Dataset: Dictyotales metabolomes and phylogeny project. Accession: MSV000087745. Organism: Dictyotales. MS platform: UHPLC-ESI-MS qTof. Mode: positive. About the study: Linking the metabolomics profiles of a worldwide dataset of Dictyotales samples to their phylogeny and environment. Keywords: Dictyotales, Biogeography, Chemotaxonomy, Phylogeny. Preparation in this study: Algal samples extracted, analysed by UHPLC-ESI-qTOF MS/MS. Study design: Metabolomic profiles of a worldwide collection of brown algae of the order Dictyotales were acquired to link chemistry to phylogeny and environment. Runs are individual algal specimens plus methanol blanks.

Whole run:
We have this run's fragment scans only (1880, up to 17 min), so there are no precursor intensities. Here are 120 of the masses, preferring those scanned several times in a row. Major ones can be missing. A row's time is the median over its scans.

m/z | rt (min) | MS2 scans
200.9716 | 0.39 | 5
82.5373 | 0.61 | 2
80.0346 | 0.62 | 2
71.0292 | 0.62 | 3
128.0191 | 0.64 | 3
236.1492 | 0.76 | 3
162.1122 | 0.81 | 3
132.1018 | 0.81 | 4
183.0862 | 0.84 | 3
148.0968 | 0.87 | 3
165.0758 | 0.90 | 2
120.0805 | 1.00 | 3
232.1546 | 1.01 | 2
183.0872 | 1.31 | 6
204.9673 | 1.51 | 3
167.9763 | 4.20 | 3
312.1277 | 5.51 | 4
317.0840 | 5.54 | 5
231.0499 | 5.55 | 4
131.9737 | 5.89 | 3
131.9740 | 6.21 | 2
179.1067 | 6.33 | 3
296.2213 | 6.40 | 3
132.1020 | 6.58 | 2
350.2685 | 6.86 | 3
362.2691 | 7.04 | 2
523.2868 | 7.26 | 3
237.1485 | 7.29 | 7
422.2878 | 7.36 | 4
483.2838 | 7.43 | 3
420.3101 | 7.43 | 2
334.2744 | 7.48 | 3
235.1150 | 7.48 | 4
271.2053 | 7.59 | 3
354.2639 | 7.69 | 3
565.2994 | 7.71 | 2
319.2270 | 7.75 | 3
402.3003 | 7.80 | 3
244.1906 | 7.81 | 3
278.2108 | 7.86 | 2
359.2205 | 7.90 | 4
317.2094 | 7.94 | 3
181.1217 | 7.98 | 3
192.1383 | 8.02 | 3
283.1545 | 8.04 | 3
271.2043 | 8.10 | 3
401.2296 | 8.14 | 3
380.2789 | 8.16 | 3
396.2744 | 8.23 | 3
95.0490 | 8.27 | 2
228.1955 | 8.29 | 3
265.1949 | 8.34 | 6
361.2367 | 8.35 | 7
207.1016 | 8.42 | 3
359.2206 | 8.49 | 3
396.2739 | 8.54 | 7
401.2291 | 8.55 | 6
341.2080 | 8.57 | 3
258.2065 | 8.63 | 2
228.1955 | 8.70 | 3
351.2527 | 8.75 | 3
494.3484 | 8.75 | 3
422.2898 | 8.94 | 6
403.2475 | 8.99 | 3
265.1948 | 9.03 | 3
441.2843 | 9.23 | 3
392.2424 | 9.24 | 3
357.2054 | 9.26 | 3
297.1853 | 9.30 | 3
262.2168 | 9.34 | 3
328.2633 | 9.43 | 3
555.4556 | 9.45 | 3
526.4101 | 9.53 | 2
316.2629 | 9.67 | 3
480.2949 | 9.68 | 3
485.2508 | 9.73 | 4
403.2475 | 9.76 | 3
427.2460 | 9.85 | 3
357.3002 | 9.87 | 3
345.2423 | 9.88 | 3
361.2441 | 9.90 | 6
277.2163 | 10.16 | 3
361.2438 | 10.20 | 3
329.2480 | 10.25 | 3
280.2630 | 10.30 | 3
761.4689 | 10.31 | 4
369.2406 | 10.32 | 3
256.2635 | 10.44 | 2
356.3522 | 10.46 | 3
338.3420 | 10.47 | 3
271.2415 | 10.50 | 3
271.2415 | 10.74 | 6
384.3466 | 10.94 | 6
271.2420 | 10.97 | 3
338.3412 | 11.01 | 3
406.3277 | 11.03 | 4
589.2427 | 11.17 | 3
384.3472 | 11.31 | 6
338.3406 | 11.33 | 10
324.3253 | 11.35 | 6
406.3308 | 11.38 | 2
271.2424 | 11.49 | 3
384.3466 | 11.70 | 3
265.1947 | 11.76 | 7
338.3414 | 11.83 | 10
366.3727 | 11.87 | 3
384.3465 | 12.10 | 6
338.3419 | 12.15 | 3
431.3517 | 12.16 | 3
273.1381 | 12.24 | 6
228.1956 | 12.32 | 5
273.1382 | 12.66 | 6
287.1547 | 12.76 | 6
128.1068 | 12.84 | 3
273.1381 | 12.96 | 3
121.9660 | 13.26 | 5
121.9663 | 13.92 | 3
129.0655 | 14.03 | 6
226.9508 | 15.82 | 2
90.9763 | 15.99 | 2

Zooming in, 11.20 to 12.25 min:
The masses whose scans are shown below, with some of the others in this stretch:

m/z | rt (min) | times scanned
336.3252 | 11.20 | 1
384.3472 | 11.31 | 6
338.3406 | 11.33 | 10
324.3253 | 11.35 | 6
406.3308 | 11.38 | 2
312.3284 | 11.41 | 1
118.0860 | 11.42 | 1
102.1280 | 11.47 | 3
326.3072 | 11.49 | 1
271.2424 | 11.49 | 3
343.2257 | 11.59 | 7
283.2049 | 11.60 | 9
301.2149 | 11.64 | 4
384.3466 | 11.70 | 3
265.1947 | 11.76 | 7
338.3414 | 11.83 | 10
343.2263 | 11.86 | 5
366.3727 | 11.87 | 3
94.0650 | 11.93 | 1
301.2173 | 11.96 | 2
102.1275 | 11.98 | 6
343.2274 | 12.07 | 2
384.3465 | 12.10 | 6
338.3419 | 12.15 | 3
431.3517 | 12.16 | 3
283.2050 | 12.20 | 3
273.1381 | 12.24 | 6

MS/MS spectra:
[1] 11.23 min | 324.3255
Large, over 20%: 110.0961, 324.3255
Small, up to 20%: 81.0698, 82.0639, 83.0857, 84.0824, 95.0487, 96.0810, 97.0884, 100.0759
Tentative composition C21H42NO+. (p = 0.59).
Peaks:
- m/z 81.0698 C6H9+
- m/z 82.0639 C5H8N+
- m/z 83.0857 C6H11+
- m/z 95.0487 C6H7O+
- m/z 96.0810 C6H10N+
- m/z 100.0759 C5H10NO+
- m/z 110.0961 C7H12N+
- m/z 324.3255 C21H42NO+ (precursor)
Ranked candidates for C21H41NO [M+H]+:
- N-methoxy-3,7,11,15-tetramethylhexadec-2-en-1-imine, CON=CC=C(C)CCCC(C)CCCC(C)CCCC(C)C: 0.10
- none of these: 0.90

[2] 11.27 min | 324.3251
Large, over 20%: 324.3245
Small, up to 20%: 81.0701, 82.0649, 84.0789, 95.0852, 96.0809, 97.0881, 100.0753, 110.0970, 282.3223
Tentative composition C21H42NO+. (p = 0.65).
Peaks:
- m/z 81.0701 C6H9+
- m/z 82.0649 C5H8N+
- m/z 95.0852 C7H11+
- m/z 96.0809 C6H10N+
- m/z 100.0753 C5H10NO+
- m/z 110.0970 C7H12N+
- m/z 324.3245 C21H42NO+ (precursor)

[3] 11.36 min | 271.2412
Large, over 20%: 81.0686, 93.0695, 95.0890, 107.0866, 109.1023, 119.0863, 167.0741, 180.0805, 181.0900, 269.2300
Ion formula C20H31+; adduct and structure open. This scan alone may not settle the call. Some main peaks are unassigned, so the spectrum may be mixed.

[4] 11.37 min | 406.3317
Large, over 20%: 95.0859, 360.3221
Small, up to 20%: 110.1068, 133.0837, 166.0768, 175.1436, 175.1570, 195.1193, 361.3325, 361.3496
Fragments with one fitting formula: 95.0859 C7H11+. No formula scored well. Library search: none.

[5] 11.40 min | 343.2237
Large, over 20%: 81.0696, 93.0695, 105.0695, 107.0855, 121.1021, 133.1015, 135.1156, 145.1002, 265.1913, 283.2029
Ion formula C22H31O3+; adduct and structure open. (p = 1.00).
Peaks:
- m/z 81.0696 C6H9+
- m/z 93.0695 C7H9+
- m/z 105.0695 C8H9+
- m/z 107.0855 C8H11+
- m/z 121.1021 C9H13+
- m/z 133.1015 C10H13+
- m/z 135.1156 C10H15+
- m/z 145.1002 C11H13+

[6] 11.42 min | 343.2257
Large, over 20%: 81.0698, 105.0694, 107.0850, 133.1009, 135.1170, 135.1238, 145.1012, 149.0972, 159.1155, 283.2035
Ion formula C22H31O3+; adduct and structure open. (p = 1.00).
Peaks:
- m/z 81.0698 C6H9+
- m/z 105.0694 C8H9+
- m/z 107.0850 C8H11+
- m/z 133.1009 C10H13+
- m/z 135.1170 C10H15+
- m/z 145.1012 C11H13+
- m/z 149.0972 C10H13O+
- m/z 283.2035 C20H27O+ loss of C2H4O2

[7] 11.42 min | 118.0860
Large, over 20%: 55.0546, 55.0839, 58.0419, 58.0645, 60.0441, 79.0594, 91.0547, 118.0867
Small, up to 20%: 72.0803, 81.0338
Ion formula C5H12NO2+; adduct and structure open. (p = 0.98).
Peaks:
- m/z 55.0546 C4H7+ loss of CH5NO2
- m/z 58.0645 C3H8N+ loss of C2H4O2
- m/z 60.0441 C2H6NO+ loss of C3H6O
- m/z 72.0803 C4H10N+ loss of CH2O2
- m/z 118.0867 C5H12NO2+ (precursor)

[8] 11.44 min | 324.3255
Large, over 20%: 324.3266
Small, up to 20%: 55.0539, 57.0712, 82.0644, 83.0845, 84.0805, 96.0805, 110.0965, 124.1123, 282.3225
Tentative composition C21H42NO+. (p = 0.65).
Peaks:
- m/z 55.0539 C4H7+
- m/z 82.0644 C5H8N+
- m/z 83.0845 C6H11+
- m/z 84.0805 C5H10N+
- m/z 96.0805 C6H10N+
- m/z 110.0965 C7H12N+
- m/z 124.1123 C8H14N+
- m/z 324.3266 C21H42NO+ (precursor)

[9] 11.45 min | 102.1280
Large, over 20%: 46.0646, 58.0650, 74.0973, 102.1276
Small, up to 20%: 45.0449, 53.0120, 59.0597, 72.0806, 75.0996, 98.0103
[M+H]+ of C6H15N, probably Triethylamine, CCN(CC)CC. (p = 0.82).
Peaks:
- m/z 46.0646 C2H8N+ loss of C4H8
- m/z 58.0650 C3H8N+ loss of C3H8
- m/z 72.0806 C4H10N+ loss of C2H6
- m/z 74.0973 C4H12N+ loss of C2H4
- m/z 102.1276 C6H16N+ (precursor)
Ranked candidates for C6H15N [M+H]+:
- Triethylamine, CCN(CC)CC: 0.82
- none of these: 0.18

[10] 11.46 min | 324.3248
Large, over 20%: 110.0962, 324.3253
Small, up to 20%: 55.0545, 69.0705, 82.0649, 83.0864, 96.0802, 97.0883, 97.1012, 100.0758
Tentative composition C21H42NO+. (p = 0.65).
Peaks:
- m/z 55.0545 C4H7+
- m/z 69.0705 C5H9+
- m/z 82.0649 C5H8N+
- m/z 83.0864 C6H11+
- m/z 96.0802 C6H10N+
- m/z 97.1012 C7H13+
- m/z 100.0758 C5H10NO+
- m/z 110.0962 C7H12N+
- m/z 324.3253 C21H42NO+ (precursor)

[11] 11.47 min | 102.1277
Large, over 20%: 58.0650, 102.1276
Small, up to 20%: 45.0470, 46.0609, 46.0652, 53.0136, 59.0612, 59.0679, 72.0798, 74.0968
Tentatively Triethylamine, CCN(CC)CC (C6H15N, [M+H]+). The call may need more than this one scan. (p = 0.53).
Peaks:
- m/z 46.0652 C2H8N+ loss of C4H8
- m/z 58.0650 C3H8N+ loss of C3H8
- m/z 72.0798 C4H10N+ loss of C2H6
- m/z 74.0968 C4H12N+ loss of C2H4
- m/z 102.1276 C6H16N+ (precursor)
Ranked candidates for C6H15N [M+H]+:
- Triethylamine, CCN(CC)CC: 0.53
- none of these: 0.47

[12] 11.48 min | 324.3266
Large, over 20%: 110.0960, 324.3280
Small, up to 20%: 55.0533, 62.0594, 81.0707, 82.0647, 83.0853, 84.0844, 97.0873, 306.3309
Tentative composition C21H42NO+. This scan alone may not settle the call. (p = 0.63).
Peaks:
- m/z 55.0533 C4H7+
- m/z 62.0594 C2H8NO+
- m/z 81.0707 C6H9+
- m/z 82.0647 C5H8N+
- m/z 83.0853 C6H11+
- m/z 110.0960 C7H12N+
- m/z 324.3280 C21H42NO+ (precursor)
Ranked candidates for C21H41NO [M+H]+:
- N-methoxy-3,7,11,15-tetramethylhexadec-2-en-1-imine, CON=CC=C(C)CCCC(C)CCCC(C)CCCC(C)C: 0.11
- none of these: 0.89

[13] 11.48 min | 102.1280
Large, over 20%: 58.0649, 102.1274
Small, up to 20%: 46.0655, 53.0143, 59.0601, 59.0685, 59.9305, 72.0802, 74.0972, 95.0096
[M+H]+ of C6H15N, probably Triethylamine, CCN(CC)CC. (p = 0.82).
Peaks:
- m/z 46.0655 C2H8N+ loss of C4H8
- m/z 58.0649 C3H8N+ loss of C3H8
- m/z 72.0802 C4H10N+ loss of C2H6
- m/z 74.0972 C4H12N+ loss of C2H4
- m/z 102.1274 C6H16N+ (precursor)
Ranked candidates for C6H15N [M+H]+:
- Triethylamine, CCN(CC)CC: 0.82
- none of these: 0.18

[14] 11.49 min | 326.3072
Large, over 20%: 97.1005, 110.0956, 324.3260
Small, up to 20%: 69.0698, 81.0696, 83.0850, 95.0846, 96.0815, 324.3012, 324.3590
Tentative composition C20H40NO2+. This scan alone may not settle the call.

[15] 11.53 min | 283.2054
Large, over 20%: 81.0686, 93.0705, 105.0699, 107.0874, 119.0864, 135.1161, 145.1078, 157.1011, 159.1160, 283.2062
Ion formula C20H27O+; adduct and structure open. (p = 1.00).
Peaks:
- m/z 81.0686 C6H9+
- m/z 93.0705 C7H9+
- m/z 105.0699 C8H9+
- m/z 119.0864 C9H11+
- m/z 135.1161 C10H15+
- m/z 157.1011 C12H13+
- m/z 159.1160 C12H15+
- m/z 283.2062 C20H27O+ (precursor)
Ranked candidates:
- 3,4-didehydroretinal, CC(C=CC=C(C)C=CC1=C(C)C=CCC1(C)C)=CC=O as [M+H]+: 0.13
- 11-cis-3-hydroxyretinal, CC(C=CC=C(C)C=CC1=C(C)CC(O)CC1(C)C)=CC=O as [M+H-H2O]+: 0.06
- 3,7,11,15-tetramethylhexadeca-2,4,6,8,10,12,14-heptaenal, CC(C)=CC=CC(C)=CC=CC(C)=CC=CC(C)=CC=O as [M+H]+: 0.04
- 3,7,11,15-tetramethylhexadeca-2,4,6,8,10,14-hexaenoic acid, CC(C)=CCCC(C)=CC=CC(C)=CC=CC(C)=CC(=O)O as [M+H-H2O]+: 0.03
- none of these: 0.74

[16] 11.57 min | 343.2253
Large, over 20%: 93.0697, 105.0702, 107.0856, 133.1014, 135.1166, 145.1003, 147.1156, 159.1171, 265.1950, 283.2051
Ion formula C22H31O3+; adduct and structure open. (p = 1.00).
Peaks:
- m/z 93.0697 C7H9+
- m/z 105.0702 C8H9+
- m/z 107.0856 C8H11+
- m/z 133.1014 C10H13+
- m/z 135.1166 C10H15+
- m/z 145.1003 C11H13+
- m/z 147.1156 C11H15+
- m/z 159.1171 C12H15+
- m/z 265.1950 C20H25+ loss of C2H6O3
- m/z 283.2051 C20H27O+ loss of C2H4O2

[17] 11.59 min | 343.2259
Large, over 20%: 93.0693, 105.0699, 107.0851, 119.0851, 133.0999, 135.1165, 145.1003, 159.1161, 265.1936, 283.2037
Ion formula C22H31O3+; adduct and structure open. (p = 1.00).
Peaks:
- m/z 93.0693 C7H9+
- m/z 105.0699 C8H9+
- m/z 107.0851 C8H11+
- m/z 119.0851 C9H11+
- m/z 133.0999 C10H13+
- m/z 135.1165 C10H15+
- m/z 145.1003 C11H13+
- m/z 159.1161 C12H15+
- m/z 265.1936 C20H25+ loss of C2H6O3
- m/z 283.2037 C20H27O+ loss of C2H4O2

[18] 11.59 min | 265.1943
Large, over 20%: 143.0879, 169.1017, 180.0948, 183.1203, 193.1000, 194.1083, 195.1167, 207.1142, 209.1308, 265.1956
Ion formula C20H25+; adduct and structure open.

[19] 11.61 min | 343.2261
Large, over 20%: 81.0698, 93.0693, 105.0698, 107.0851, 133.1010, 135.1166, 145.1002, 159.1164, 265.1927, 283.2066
Ion formula C22H31O3+; adduct and structure open. (p = 1.00).
Peaks:
- m/z 81.0698 C6H9+
- m/z 93.0693 C7H9+
- m/z 105.0698 C8H9+
- m/z 107.0851 C8H11+
- m/z 133.1010 C10H13+
- m/z 135.1166 C10H15+
- m/z 145.1002 C11H13+
- m/z 159.1164 C12H15+
- m/z 283.2066 C20H27O+ loss of C2H4O2

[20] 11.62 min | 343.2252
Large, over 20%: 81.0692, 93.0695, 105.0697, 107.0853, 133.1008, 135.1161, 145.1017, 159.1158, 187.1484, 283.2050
Ion formula C22H31O3+; adduct and structure open. (p = 1.00).
Peaks:
- m/z 81.0692 C6H9+
- m/z 93.0695 C7H9+
- m/z 105.0697 C8H9+
- m/z 107.0853 C8H11+
- m/z 133.1008 C10H13+
- m/z 135.1161 C10H15+
- m/z 145.1017 C11H13+
- m/z 159.1158 C12H15+
- m/z 187.1484 C14H19+
- m/z 283.2050 C20H27O+ loss of C2H4O2

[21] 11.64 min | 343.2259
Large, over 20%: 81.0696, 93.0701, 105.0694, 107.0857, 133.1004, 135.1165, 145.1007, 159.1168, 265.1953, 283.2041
Ion formula C22H31O3+; adduct and structure open. (p = 1.00).
Peaks:
- m/z 81.0696 C6H9+
- m/z 93.0701 C7H9+
- m/z 105.0694 C8H9+
- m/z 107.0857 C8H11+
- m/z 133.1004 C10H13+
- m/z 135.1165 C10H15+
- m/z 145.1007 C11H13+
- m/z 159.1168 C12H15+
- m/z 265.1953 C20H25+ loss of C2H6O3
- m/z 283.2041 C20H27O+ loss of C2H4O2

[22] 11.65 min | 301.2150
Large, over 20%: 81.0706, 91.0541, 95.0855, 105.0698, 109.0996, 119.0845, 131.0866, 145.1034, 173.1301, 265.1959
Ion formula C20H29O2+; adduct and structure open. (p = 1.00).
Peaks:
- m/z 81.0706 C6H9+
- m/z 91.0541 C7H7+
- m/z 95.0855 C7H11+
- m/z 105.0698 C8H9+
- m/z 119.0845 C9H11+
- m/z 131.0866 C10H11+
- m/z 265.1959 C20H25+ loss of 2 H2O

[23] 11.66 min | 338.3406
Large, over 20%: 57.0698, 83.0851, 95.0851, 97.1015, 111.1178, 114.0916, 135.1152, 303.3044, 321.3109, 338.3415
Ion formula C22H44NO+; adduct and structure open. Possibly formed in the source. (p = 1.00).
Peaks:
- m/z 57.0698 C4H9+
- m/z 83.0851 C6H11+
- m/z 95.0851 C7H11+
- m/z 97.1015 C7H13+
- m/z 111.1178 C8H15+
- m/z 114.0916 C6H12NO+
- m/z 303.3044 C22H39+ loss of H2O + NH3
- m/z 338.3415 C22H44NO+ (precursor)

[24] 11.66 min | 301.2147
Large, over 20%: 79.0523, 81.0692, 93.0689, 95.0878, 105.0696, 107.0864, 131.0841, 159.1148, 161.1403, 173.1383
Ion formula C20H29O2+; adduct and structure open.

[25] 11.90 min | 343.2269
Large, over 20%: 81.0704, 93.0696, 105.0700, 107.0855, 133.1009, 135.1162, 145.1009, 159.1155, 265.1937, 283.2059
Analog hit: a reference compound | COC(=O)C1(C)CCCC2(C)C3CCC4CC3(CCC12)CC4C(=O)O | [M+H-H2O]+ | delta +12.0000 | +C. That gives C22H31O3+. Treat the relationship as a lead only.
Peaks:
- m/z 81.0704 C6H9+
- m/z 93.0696 C7H9+
- m/z 105.0700 C8H9+
- m/z 107.0855 C8H11+
- m/z 133.1009 C10H13+
- m/z 135.1162 C10H15+
- m/z 145.1009 C11H13+
- m/z 159.1155 C12H15+
- m/z 265.1937 C20H25+ loss of C2H6O3
- m/z 283.2059 C20H27O+ loss of C2H4O2

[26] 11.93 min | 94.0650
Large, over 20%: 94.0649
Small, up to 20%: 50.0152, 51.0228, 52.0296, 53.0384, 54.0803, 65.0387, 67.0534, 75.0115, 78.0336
Ion formula C6H8N+; adduct and structure open. (p = 1.00).
Peaks:
- m/z 51.0228 C4H3+ loss of C2H5N
- m/z 53.0384 C4H5+ loss of C2H3N
- m/z 65.0387 C5H5+ loss of CH3N
- m/z 67.0534 C5H7+ loss of HCN
- m/z 78.0336 C5H4N+ loss of CH4
- m/z 94.0649 C6H8N+ (precursor)

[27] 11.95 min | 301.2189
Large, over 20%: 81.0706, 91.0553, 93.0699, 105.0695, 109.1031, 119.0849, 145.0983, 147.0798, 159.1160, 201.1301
Fragments with one fitting formula: 93.0699 C7H9+, 91.0553 C7H7+, 81.0706 C6H9+. No formula scored well. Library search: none.

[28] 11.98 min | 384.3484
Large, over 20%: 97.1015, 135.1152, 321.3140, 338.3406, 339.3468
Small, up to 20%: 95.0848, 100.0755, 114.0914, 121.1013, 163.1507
Ion C23H46NO3+, likely [M+H]+ of C23H45NO3; structure open. (p = 0.91).
Peaks:
- m/z 95.0848 C7H11+
- m/z 97.1015 C7H13+
- m/z 100.0755 C5H10NO+
- m/z 114.0914 C6H12NO+
- m/z 121.1013 C9H13+
- m/z 321.3140 C22H41O+ loss of CH5NO2
- m/z 338.3406 C22H44NO+ loss of CH2O2
Ranked candidates for C23H45NO3 [M+H]+:
- 23-amino-23-oxotricosanoic acid, NC(=O)CCCCCCCCCCCCCCCCCCCCCC(=O)O: 0.09
- 2-amino-8-oxotricosanoic acid, CCCCCCCCCCCCCCCC(=O)CCCCCC(N)C(=O)O: 0.05
- none of these: 0.86

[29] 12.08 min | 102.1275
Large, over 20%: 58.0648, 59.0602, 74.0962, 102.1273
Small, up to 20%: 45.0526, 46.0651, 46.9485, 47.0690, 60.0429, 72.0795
[M+H]+ of C6H15N, probably Triethylamine, CCN(CC)CC. (p = 0.82).
Peaks:
- m/z 46.0651 C2H8N+ loss of C4H8
- m/z 58.0648 C3H8N+ loss of C3H8
- m/z 72.0795 C4H10N+ loss of C2H6
- m/z 74.0962 C4H12N+ loss of C2H4
- m/z 102.1273 C6H16N+ (precursor)
Ranked candidates for C6H15N [M+H]+:
- Triethylamine, CCN(CC)CC: 0.82
- none of these: 0.18

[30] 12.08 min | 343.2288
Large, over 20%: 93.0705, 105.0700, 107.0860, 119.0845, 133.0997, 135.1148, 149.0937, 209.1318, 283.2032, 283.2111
Ion formula C22H31O3+; adduct and structure open.

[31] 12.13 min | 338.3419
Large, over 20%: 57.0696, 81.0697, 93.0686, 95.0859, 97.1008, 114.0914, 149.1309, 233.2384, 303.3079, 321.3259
Candidate ion formulas, none certain: C22H44NO+ 0.52. Top candidate: [M+H]+ of C22H43NO. Under C22H44NO+: assigned ions: 114.0914 C6H12NO+, 97.1008 C7H13+, 95.0859 C7H11+, 93.0686 C7H9+, 81.0697 C6H9+, 57.0696 C4H9+. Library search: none.

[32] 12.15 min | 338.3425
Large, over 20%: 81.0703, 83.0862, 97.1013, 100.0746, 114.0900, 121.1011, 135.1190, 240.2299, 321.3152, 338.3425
Ion C22H44NO+, likely [M+H]+ of C22H43NO; structure open. (p = 0.88).
Peaks:
- m/z 81.0703 C6H9+
- m/z 83.0862 C6H11+
- m/z 97.1013 C7H13+
- m/z 100.0746 C5H10NO+
- m/z 121.1011 C9H13+
- m/z 321.3152 C22H41O+ loss of NH3
- m/z 338.3425 C22H44NO+ (precursor)

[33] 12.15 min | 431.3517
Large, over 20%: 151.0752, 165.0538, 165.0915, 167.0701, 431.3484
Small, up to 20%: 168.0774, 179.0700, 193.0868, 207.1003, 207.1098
Tentative composition C28H47O3+. This scan alone may not settle the call. (p = 0.70).
Peaks:
- m/z 151.0752 C9H11O2+
- m/z 165.0538 C9H9O3+
- m/z 165.0915 C10H13O2+
- m/z 167.0701 C9H11O3+
- m/z 168.0774 C9H12O3+•
- m/z 179.0700 C10H11O3+
- m/z 193.0868 C11H13O3+
- m/z 207.1003 C12H15O3+
- m/z 431.3484 C28H47O3+ (precursor)
Ranked candidates for C28H46O3 [M+H]+:
- CC1=C(C)C2=C(CCC(C)(CCCC(C)CCCC(C)CCCC(C)C)O2)C(=O)C1=O: 0.07
- CC(=CCC1=C(O)C(C)=C(C)C(=O)C1=O)CCCC(C)CCCC(C)CCCC(C)C: 0.04
- Cc1c(O)cc2c(c1C)OC(C)(CCCC(C)CCCC(C)CCCC(C)C)CC2=O: 0.03
- none of these: 0.86

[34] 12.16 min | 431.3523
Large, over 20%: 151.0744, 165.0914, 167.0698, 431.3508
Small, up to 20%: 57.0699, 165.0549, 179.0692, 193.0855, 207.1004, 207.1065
Tentative composition C28H47O3+. (p = 0.72).
Peaks:
- m/z 57.0699 C4H9+
- m/z 151.0744 C9H11O2+
- m/z 165.0549 C9H9O3+
- m/z 165.0914 C10H13O2+
- m/z 167.0698 C9H11O3+
- m/z 179.0692 C10H11O3+
- m/z 193.0855 C11H13O3+
- m/z 207.1004 C12H15O3+
- m/z 431.3508 C28H47O3+ (precursor)
Ranked candidates for C28H46O3 [M+H]+:
- CC1=C(C)C2=C(CCC(C)(CCCC(C)CCCC(C)CCCC(C)C)O2)C(=O)C1=O: 0.11
- CC(=CCC1=C(O)C(C)=C(C)C(=O)C1=O)CCCC(C)CCCC(C)CCCC(C)C: 0.06
- Cc1c(O)cc2c(c1C)OC(C)(CCCC(C)CCCC(C)CCCC(C)C)CC2=O: 0.05
- Cc1c(O)cc2c(c1C=O)OC(C)(CCCC(C)CCCC(C)CCCC(C)C)CC2: 0.03
- none of these: 0.75

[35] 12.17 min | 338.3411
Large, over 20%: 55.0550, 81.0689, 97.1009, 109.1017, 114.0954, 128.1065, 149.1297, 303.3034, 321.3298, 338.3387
Ion formula C22H44NO+; adduct and structure open.

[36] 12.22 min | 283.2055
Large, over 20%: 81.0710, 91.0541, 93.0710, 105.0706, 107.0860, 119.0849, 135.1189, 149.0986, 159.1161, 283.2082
Candidate ion formulas, none certain: C20H27O+ 0.68. Under C20H27O+: peaks explained: 159.1161 C12H15+, 119.0849 C9H11+, 107.0860 C8H11+, 105.0706 C8H9+, 93.0710 C7H9+, 91.0541 C7H7+, 81.0710 C6H9+. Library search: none.

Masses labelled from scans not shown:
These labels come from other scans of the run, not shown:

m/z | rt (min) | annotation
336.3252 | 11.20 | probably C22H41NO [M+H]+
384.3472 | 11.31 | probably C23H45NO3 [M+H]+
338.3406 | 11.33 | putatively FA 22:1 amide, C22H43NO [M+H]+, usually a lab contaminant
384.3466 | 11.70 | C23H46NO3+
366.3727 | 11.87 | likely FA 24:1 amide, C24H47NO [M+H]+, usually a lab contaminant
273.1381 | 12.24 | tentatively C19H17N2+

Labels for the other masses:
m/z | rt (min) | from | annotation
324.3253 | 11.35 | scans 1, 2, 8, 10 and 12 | tentatively C21H42NO+
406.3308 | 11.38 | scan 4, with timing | probably [M+Na]+ of the molecule that gives 384.3472 (C23H45NO3)
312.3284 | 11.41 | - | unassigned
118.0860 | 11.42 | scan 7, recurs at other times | C5H12NO2+ (perhaps background, or a peak's tail)
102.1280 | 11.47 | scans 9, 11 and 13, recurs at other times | likely Triethylamine, C6H15N [M+H]+, usually a lab contaminant (perhaps background, or a peak's tail)
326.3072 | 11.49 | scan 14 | tentatively C20H40NO2+
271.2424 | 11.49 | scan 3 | probably C20H31+ (the spectrum may be mixed)
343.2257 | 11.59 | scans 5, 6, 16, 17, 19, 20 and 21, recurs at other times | C22H31O3+ (perhaps background, or a peak's tail)
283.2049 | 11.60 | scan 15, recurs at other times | C20H27O+ (perhaps background, or a peak's tail)
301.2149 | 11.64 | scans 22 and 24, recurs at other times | C20H29O2+ (perhaps background, or a peak's tail)
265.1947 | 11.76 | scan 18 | probably C20H25+
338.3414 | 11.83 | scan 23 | C22H44NO+
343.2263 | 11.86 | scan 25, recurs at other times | C22H31O3+ (perhaps background, or a peak's tail)
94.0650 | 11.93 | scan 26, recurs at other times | C6H8N+ (perhaps background, or a peak's tail)
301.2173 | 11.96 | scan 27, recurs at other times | unassigned (perhaps background, or a peak's tail)
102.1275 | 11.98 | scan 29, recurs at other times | likely Triethylamine, C6H15N [M+H]+, usually a lab contaminant (perhaps background, or a peak's tail)
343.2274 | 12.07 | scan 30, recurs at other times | probably C22H31O3+ (perhaps background, or a peak's tail)
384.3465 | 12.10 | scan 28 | probably C23H45NO3 [M+H]+
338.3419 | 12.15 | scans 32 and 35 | probably C22H43NO [M+H]+
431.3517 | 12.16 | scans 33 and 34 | tentatively C28H47O3+
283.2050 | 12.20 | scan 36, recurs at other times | unassigned (perhaps background, or a peak's tail)

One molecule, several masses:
- At 11.31 min, 2 masses probably come from one molecule, C23H45NO3: 384.3472 [M+H]+ and 406.3308 [M+Na]+.